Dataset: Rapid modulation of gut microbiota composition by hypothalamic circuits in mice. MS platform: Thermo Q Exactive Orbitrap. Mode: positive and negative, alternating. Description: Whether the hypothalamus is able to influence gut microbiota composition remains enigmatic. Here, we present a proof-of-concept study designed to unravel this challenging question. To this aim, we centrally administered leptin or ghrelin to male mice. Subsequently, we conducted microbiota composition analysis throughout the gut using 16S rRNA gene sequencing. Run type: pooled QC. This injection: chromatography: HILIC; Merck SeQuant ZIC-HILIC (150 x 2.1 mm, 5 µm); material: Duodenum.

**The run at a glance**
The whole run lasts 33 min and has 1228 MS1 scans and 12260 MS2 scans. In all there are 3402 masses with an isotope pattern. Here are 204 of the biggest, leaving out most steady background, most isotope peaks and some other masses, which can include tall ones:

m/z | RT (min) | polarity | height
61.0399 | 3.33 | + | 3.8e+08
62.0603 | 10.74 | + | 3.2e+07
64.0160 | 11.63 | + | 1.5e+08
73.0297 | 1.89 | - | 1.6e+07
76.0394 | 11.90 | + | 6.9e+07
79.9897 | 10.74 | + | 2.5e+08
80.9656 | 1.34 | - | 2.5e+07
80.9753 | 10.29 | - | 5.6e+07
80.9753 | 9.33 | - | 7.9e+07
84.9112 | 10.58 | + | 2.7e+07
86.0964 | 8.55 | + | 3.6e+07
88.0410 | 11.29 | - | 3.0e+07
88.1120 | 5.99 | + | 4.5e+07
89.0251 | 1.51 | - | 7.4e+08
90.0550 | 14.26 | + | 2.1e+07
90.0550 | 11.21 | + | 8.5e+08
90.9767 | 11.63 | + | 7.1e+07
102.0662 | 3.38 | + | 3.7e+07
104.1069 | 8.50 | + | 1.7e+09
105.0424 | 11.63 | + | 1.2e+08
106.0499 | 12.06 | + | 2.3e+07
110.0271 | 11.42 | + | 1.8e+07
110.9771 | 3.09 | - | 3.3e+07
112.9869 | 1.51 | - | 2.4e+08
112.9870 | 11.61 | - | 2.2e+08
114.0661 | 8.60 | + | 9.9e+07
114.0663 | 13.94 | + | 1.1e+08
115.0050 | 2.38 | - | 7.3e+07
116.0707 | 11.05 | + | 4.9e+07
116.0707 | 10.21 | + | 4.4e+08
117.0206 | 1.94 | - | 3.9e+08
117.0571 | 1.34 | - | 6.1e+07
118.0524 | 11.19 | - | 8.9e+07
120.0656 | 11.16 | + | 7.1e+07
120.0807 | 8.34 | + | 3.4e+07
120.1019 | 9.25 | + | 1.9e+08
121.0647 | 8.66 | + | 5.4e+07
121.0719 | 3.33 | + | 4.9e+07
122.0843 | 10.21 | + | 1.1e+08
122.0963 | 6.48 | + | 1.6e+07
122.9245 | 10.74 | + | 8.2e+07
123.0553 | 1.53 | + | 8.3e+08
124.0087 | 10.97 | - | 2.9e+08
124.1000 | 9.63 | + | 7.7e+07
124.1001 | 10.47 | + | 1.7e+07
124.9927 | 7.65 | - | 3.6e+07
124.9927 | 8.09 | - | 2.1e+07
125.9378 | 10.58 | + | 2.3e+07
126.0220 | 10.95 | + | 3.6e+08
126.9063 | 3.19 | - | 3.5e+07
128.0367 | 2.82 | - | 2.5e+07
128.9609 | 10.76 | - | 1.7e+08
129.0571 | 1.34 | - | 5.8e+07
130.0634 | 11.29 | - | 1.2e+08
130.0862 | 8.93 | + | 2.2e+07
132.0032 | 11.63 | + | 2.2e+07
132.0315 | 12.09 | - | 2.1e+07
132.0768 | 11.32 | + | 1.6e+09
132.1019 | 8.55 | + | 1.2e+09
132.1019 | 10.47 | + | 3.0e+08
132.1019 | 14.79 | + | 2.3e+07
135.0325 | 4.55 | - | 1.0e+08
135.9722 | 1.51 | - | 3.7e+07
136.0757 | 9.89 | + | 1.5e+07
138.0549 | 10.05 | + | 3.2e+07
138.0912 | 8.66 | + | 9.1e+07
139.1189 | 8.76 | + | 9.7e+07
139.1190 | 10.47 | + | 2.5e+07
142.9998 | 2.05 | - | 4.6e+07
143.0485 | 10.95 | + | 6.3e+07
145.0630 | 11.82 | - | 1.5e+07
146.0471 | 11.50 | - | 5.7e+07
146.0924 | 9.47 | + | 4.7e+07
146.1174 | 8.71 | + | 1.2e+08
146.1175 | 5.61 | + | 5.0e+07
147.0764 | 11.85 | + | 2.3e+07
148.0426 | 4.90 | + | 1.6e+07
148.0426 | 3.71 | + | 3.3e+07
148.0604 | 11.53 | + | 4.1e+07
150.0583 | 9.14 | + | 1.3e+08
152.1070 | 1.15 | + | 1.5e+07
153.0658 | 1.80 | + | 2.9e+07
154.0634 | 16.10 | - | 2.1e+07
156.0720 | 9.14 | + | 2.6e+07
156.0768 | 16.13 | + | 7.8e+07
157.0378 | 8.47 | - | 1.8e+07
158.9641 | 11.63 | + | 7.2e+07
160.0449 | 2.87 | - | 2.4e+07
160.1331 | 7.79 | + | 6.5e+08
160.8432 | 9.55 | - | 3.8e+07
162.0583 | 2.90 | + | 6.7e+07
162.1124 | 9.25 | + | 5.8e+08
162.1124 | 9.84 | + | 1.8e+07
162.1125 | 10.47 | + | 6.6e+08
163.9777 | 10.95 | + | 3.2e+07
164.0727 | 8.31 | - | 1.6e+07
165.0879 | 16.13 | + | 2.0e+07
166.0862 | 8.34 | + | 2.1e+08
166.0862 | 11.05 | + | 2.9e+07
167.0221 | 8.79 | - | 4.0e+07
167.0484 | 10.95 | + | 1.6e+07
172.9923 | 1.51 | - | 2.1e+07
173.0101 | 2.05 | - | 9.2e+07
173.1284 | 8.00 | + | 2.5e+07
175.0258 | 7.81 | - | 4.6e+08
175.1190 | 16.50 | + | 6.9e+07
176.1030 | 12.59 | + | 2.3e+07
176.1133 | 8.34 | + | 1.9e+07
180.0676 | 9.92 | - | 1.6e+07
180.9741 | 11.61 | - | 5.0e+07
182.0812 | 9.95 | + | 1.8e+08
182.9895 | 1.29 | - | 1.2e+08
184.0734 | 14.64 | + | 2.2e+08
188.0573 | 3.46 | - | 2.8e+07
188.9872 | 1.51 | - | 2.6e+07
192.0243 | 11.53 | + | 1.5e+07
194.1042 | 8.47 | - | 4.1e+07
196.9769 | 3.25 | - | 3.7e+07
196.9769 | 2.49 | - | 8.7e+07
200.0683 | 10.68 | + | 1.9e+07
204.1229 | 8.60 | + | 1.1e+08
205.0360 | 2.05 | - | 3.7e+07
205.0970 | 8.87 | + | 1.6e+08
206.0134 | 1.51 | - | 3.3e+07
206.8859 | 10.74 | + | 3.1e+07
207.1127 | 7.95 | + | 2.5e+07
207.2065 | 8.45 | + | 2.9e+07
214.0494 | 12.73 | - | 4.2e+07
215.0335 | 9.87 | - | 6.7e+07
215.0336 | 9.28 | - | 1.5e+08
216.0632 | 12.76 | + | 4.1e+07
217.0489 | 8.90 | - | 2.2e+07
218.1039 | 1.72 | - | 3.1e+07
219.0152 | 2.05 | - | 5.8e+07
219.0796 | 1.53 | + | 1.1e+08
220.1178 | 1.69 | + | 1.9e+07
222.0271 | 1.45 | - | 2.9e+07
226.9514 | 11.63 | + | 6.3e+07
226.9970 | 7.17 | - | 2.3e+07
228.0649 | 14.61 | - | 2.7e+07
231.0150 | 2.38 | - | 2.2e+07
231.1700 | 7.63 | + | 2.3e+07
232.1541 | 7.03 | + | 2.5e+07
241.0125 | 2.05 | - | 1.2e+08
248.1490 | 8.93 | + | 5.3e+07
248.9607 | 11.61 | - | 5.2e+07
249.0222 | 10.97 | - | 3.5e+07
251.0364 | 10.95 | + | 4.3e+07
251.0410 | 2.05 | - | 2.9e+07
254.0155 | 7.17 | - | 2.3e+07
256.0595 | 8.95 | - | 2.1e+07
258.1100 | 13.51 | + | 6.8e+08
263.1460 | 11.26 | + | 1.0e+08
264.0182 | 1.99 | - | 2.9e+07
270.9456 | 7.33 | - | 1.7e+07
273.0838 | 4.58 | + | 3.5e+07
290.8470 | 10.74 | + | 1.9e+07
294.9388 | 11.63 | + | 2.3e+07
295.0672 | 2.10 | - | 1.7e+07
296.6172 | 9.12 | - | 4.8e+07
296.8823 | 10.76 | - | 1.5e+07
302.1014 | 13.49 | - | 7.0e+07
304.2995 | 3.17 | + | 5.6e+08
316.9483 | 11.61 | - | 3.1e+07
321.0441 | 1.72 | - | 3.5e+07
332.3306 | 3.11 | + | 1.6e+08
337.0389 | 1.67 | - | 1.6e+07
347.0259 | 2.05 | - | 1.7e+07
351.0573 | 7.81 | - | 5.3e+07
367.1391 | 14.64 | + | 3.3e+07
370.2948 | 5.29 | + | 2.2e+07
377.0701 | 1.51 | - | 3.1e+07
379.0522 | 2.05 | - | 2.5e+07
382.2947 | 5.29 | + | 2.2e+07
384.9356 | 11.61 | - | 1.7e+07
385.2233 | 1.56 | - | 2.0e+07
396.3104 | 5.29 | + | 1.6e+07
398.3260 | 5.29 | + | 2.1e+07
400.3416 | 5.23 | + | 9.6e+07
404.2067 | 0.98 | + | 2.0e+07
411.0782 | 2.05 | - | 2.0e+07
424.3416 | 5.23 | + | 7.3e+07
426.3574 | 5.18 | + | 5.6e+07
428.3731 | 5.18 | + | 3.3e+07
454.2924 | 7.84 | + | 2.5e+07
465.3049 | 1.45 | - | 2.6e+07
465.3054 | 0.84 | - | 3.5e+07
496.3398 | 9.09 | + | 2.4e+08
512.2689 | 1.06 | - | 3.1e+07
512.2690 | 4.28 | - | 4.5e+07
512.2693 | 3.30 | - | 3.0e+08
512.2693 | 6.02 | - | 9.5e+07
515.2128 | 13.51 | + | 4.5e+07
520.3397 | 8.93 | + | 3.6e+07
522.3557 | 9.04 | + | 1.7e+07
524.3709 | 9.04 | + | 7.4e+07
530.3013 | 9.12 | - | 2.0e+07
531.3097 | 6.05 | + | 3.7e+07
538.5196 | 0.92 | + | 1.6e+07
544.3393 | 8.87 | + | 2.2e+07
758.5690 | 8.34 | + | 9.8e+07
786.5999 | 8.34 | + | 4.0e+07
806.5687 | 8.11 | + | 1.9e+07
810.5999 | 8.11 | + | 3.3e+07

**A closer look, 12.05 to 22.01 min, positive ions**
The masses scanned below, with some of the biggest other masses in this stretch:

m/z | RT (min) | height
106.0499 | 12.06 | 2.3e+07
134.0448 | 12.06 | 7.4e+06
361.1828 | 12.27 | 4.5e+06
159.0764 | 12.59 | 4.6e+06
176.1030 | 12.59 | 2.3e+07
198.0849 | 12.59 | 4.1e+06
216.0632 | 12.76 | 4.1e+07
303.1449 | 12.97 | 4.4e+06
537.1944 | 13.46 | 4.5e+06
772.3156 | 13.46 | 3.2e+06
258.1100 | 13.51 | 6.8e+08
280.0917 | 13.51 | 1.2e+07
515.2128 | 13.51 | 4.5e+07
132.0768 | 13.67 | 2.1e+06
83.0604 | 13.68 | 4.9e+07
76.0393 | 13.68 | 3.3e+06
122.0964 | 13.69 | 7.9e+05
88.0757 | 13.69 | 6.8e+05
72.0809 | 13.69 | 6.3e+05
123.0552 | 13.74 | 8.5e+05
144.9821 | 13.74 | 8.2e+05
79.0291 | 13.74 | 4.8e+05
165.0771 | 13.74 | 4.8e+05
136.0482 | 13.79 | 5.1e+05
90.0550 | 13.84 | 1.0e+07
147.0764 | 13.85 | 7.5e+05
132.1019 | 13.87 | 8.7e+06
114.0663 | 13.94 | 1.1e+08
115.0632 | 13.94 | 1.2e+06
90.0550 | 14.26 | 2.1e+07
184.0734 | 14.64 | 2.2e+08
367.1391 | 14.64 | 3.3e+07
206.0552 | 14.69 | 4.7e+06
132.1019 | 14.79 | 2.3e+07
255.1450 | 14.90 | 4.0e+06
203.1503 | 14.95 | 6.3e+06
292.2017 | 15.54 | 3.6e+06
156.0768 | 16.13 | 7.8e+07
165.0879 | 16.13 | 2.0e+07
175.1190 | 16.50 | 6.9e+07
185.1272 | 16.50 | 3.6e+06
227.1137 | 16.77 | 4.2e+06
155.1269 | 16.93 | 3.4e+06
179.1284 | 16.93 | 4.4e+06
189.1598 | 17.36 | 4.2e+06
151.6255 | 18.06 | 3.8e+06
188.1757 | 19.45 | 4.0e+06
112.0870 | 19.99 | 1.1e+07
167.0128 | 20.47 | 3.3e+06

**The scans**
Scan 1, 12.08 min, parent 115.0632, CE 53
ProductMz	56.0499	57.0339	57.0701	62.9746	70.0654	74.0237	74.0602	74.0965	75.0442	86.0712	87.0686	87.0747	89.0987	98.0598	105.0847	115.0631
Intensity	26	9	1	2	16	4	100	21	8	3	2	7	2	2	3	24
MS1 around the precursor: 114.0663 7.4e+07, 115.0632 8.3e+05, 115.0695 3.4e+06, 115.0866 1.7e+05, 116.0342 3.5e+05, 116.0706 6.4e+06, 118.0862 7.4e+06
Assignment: By mass alone: 75.0442 C3H7O2+, 74.0602 C3H8NO+, 70.0654 C4H8N+, 57.0339 C3H5O+, 56.0499 C3H6N+. Possible markers: 70.0654 (proline immonium). The spectrum may be mixed.

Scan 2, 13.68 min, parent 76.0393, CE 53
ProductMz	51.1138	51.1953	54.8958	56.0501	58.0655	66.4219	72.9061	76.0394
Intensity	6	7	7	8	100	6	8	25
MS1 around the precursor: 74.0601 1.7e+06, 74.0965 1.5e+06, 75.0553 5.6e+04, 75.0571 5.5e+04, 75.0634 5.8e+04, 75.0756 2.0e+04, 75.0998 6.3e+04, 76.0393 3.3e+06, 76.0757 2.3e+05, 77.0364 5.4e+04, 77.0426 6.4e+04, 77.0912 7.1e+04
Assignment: Ion formula probably C2H6NO2+. Much of the strong signal is not assigned to this ion.

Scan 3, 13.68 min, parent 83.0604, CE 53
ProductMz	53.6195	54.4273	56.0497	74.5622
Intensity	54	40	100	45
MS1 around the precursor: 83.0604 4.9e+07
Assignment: Ion formula C4H7N2+; adduct and structure open. A better scan would help confirm this. Much of the strong signal is not assigned to this ion.

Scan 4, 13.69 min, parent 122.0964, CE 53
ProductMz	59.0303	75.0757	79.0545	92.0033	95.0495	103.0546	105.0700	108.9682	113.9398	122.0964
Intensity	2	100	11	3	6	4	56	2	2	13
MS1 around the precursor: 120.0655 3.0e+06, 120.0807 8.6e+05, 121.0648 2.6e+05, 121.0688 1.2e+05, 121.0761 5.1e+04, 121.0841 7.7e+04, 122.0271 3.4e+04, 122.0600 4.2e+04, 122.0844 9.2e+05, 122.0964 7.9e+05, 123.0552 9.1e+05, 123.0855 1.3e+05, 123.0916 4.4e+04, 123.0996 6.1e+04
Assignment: Ion formula C8H12N+; adduct and structure open. The spectrum may be mixed.

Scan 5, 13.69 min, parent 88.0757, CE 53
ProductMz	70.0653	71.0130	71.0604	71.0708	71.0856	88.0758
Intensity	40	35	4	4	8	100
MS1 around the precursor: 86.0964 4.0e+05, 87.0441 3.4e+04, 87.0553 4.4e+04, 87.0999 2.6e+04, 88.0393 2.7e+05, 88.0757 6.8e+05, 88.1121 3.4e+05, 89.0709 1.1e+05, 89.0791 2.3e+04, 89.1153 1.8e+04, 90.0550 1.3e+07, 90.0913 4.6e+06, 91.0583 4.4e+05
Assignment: Ion formula C4H10NO+; adduct and structure open. A better scan would help confirm this.

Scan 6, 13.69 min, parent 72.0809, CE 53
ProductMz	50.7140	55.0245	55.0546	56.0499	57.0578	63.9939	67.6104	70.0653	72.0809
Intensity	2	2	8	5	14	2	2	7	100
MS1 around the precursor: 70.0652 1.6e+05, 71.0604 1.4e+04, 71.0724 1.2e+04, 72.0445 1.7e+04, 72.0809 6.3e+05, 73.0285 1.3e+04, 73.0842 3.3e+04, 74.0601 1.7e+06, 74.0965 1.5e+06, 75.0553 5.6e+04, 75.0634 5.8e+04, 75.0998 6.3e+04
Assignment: Ion formula C4H10N+; adduct and structure open. (p = 1.00).
Assigned peaks:
72.0809 = C4H10N+ (precursor)
56.0499 = C3H6N+ (CH4 lost)
55.0546 = C4H7+ (NH3 lost)

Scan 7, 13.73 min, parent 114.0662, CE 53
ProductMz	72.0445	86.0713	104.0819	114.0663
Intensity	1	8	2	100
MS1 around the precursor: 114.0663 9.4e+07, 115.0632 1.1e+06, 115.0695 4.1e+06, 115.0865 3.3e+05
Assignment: [M+H]+ of C4H7N3O, probably Creatinine, CN1CC(=O)NC1=N. (p = 0.71).
Assigned peaks:
114.0663 = C4H8N3O+ (precursor)
86.0713 = C3H8N3+ (CO lost)
72.0445 = C3H6NO+ (CH2N2 lost)
Possible structures (probability):
Creatinine, CN1CC(=O)NC1=N as [M+H]+ 71%
Creatine, CN(CC(=O)O)C(=N)N as [M+H-H2O]+ 5%
something else 24%

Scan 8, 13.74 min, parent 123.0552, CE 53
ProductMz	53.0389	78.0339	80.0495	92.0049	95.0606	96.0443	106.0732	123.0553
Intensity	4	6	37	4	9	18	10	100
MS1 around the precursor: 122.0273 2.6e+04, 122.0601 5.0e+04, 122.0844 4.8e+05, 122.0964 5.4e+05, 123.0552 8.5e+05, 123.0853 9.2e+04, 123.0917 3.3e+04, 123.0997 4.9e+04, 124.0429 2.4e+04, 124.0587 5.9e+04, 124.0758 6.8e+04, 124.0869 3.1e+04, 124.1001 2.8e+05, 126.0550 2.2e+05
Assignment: [M+H]+ of C6H6N2O; best candidate, uncertain: Nicotinamide, NC(=O)c1cccnc1. (p = 0.63). Class: Pyridines and derivatives.
Assigned peaks:
123.0553 = C6H7N2O+ (precursor)
96.0443 = C5H6NO+ (HCN lost)
95.0606 = C5H7N2+ (CO lost)
80.0495 = C5H6N+ (HNCO lost)
78.0339 = C5H4N+ (CH3NO lost)
53.0389 = C4H5+ (C2H2N2O lost)
Possible structures for C6H6N2O [M+H]+ (probability):
Nicotinamide, NC(=O)c1cccnc1 63%
something else 37%

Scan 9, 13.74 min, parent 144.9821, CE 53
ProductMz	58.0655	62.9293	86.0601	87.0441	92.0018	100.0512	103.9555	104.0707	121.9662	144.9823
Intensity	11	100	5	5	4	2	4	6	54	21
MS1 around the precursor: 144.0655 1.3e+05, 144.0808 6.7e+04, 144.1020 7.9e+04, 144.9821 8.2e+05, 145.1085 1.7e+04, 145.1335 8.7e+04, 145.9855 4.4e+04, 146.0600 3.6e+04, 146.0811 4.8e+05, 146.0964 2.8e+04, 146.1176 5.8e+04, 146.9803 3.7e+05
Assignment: Likely inorganic or metal-containing ion. (p = 0.80)

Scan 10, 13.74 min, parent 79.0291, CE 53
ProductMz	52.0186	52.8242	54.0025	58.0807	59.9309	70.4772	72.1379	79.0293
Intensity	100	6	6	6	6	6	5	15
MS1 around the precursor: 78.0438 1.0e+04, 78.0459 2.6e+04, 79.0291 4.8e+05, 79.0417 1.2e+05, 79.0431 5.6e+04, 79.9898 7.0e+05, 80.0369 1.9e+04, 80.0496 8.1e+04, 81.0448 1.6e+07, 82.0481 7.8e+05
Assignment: Ion formula probably C4H3N2+. (p = 0.77).
Assigned peaks:
79.0293 = C4H3N2+ (precursor)
52.0186 = C3H2N+ (HCN lost)

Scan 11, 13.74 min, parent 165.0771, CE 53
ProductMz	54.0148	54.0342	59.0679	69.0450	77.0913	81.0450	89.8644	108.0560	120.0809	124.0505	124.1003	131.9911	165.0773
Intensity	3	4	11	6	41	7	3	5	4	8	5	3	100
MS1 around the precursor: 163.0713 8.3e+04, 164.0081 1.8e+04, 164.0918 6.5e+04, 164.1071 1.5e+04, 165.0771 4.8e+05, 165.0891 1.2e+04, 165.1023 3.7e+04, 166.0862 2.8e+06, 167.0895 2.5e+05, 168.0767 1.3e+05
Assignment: C7H9N4O+; most likely C7H8N4O as [M+H]+. No structure assigned.

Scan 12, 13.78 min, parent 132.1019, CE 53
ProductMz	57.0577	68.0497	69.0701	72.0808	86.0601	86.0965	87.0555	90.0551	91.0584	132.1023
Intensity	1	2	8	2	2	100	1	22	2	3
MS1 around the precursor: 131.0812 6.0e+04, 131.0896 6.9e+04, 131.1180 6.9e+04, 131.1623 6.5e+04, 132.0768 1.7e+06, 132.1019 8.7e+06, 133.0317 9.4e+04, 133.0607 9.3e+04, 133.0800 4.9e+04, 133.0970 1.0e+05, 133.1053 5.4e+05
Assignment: Tentatively Leucine, CC(C)CC(N)C(=O)O or a related isomer (C6H13NO2, [M+H]+). (p = 0.55). Class: Carboxylic acids and derivatives.
Assigned peaks:
132.1023 = C6H14NO2+ (precursor)
90.0551 = C3H8NO2+ (C3H6 lost)
86.0965 = C5H12N+ (CH2O2 lost)
69.0701 = C5H9+ (CH5NO2 lost)

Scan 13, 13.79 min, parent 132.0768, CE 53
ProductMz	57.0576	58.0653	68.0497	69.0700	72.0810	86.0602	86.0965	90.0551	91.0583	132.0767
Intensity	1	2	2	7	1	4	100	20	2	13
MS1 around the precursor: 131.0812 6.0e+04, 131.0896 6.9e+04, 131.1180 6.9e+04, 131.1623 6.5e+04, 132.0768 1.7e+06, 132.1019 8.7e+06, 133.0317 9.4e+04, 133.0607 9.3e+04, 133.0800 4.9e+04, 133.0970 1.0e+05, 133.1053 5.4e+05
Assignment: Ion formula C4H10N3O2+; adduct and structure open. Much of the strong signal is not assigned to this ion. The spectrum may be mixed.

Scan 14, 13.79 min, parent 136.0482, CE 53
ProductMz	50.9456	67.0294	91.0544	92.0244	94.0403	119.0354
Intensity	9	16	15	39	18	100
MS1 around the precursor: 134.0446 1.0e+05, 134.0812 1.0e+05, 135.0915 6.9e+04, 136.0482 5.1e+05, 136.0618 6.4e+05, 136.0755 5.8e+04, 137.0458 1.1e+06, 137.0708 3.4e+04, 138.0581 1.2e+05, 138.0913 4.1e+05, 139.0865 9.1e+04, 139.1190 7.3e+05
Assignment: By mass alone: 94.0403 C4H4N3+, 92.0244 C4H2N3+, 67.0294 C3H3N2+. The spectrum may be mixed.

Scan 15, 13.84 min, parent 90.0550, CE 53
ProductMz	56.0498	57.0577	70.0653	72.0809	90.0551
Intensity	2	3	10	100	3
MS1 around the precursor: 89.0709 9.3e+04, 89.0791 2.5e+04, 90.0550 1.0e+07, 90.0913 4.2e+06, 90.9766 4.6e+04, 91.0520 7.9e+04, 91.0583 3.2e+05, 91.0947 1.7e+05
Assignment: Ion formula C3H8NO2+; adduct and structure open. May be an in-source fragment. Much of the strong signal is not assigned to this ion.

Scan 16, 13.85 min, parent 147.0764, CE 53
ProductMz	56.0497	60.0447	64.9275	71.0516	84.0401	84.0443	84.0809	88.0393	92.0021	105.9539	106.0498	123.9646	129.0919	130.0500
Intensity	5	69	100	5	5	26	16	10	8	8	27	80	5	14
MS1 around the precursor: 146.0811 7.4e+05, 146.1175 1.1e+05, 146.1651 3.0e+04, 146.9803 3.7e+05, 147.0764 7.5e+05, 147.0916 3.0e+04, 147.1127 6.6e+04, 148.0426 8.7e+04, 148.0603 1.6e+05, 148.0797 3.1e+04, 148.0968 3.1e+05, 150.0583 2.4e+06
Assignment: Ion formula C5H11N2O3+; adduct and structure open. May be an in-source fragment.

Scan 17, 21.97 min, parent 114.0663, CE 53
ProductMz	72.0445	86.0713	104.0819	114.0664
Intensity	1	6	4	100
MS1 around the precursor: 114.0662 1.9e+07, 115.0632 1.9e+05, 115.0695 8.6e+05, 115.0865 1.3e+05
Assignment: [M+H]+ of C4H7N3O, probably Creatinine, CN1CC(=O)NC1=N. (p = 0.71).
Assigned peaks:
114.0664 = C4H8N3O+ (precursor)
86.0713 = C3H8N3+ (CO lost)
72.0445 = C3H6NO+ (CH2N2 lost)
Possible structures (probability):
Creatinine, CN1CC(=O)NC1=N as [M+H]+ 71%
Creatine, CN(CC(=O)O)C(=N)N as [M+H-H2O]+ 5%
something else 24%

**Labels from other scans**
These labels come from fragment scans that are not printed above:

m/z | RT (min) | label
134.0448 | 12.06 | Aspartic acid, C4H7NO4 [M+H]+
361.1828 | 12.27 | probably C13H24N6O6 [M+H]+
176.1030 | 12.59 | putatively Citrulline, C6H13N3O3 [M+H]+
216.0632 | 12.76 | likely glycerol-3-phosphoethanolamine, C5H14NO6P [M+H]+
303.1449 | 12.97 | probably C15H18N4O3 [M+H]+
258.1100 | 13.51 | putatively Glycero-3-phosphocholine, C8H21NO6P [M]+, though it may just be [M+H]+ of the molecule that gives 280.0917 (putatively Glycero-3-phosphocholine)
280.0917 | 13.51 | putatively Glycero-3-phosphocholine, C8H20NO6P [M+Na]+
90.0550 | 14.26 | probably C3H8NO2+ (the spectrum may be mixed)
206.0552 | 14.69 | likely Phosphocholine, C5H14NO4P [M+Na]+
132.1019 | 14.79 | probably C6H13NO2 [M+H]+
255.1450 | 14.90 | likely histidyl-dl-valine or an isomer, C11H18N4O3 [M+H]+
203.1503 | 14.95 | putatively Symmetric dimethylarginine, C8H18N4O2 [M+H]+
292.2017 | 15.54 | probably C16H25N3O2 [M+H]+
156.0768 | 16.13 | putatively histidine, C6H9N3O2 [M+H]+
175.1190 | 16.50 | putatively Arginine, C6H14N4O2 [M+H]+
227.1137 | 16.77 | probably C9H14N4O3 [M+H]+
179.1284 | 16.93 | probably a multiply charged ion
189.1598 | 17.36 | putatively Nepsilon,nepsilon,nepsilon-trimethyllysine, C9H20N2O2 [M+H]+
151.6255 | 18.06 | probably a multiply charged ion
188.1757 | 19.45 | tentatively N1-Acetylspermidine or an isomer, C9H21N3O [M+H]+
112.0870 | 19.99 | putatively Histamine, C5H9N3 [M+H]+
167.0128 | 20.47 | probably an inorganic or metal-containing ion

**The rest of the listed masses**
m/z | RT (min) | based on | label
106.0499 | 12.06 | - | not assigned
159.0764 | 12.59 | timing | probably [M+H-NH3]+ of the molecule that gives 176.1030 (putatively Citrulline)
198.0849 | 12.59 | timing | probably [M+Na]+ of the molecule that gives 176.1030 (putatively Citrulline)
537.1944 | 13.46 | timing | probably [2M+Na]+ of the molecule that gives 280.0917 (putatively Glycero-3-phosphocholine)
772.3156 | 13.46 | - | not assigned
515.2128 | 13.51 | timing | probably [2M+H]+ of the molecule that gives 280.0917 (putatively Glycero-3-phosphocholine)
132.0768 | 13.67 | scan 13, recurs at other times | probably C4H10N3O2+ (the spectrum may be mixed) (perhaps background, or a peak's tail)
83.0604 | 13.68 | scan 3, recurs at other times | probably C4H7N2+ (the spectrum may be mixed) (perhaps background, or a peak's tail)
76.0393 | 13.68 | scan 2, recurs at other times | tentatively C2H6NO2+ (the spectrum may be mixed) (perhaps background, or a peak's tail)
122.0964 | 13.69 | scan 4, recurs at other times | probably C8H12N+ (the spectrum may be mixed) (perhaps background, or a peak's tail)
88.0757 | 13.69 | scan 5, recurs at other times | probably C4H10NO+ (perhaps background, or a peak's tail)
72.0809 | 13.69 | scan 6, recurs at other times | C4H10N+ (perhaps background, or a peak's tail)
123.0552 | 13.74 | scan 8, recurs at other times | tentatively Nicotinamide, C6H6N2O [M+H]+ (perhaps background, or a peak's tail)
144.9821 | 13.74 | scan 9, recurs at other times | probably an inorganic or metal-containing ion (perhaps background, or a peak's tail)
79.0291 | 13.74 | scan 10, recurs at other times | tentatively C4H3N2+ (perhaps background, or a peak's tail)
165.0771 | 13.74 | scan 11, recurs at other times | probably C7H8N4O [M+H]+ (perhaps background, or a peak's tail)
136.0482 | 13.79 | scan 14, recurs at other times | not assigned (perhaps background, or a peak's tail)
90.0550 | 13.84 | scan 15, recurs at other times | probably C3H8NO2+ (the spectrum may be mixed) (perhaps background, or a peak's tail)
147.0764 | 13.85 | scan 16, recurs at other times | probably C5H11N2O3+ (perhaps background, or a peak's tail)
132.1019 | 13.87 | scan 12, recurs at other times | tentatively Leucine or an isomer, C6H13NO2 [M+H]+ (perhaps background, or a peak's tail)
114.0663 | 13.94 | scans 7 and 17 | likely Creatinine, C4H7N3O [M+H]+
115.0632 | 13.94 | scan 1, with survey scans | probably an isotope peak of 114.0663
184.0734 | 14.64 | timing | probably [M+H]+ of the molecule that gives 206.0552 (likely Phosphocholine)
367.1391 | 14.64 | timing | probably [2M+H]+ of the molecule that gives 206.0552 (likely Phosphocholine)
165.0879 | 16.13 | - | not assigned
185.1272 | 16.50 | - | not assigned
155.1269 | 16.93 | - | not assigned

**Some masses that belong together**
- At 12.59 min, 3 masses probably come from one molecule, putatively Citrulline (C6H13N3O3): 176.1030 [M+H]+, 198.0849 [M+Na]+ and 159.0764 [M+H-NH3]+.
- At 13.51 min, 3 masses probably come from one molecule, putatively Glycero-3-phosphocholine (C8H20NO6P): 280.0917 [M+Na]+, 515.2128 [2M+H]+ and 537.1944 [2M+Na]+.
- At 14.69 min, 3 masses probably come from one molecule, likely Phosphocholine (C5H14NO4P): 206.0552 [M+Na]+, 184.0734 [M+H]+ and 367.1391 [2M+H]+.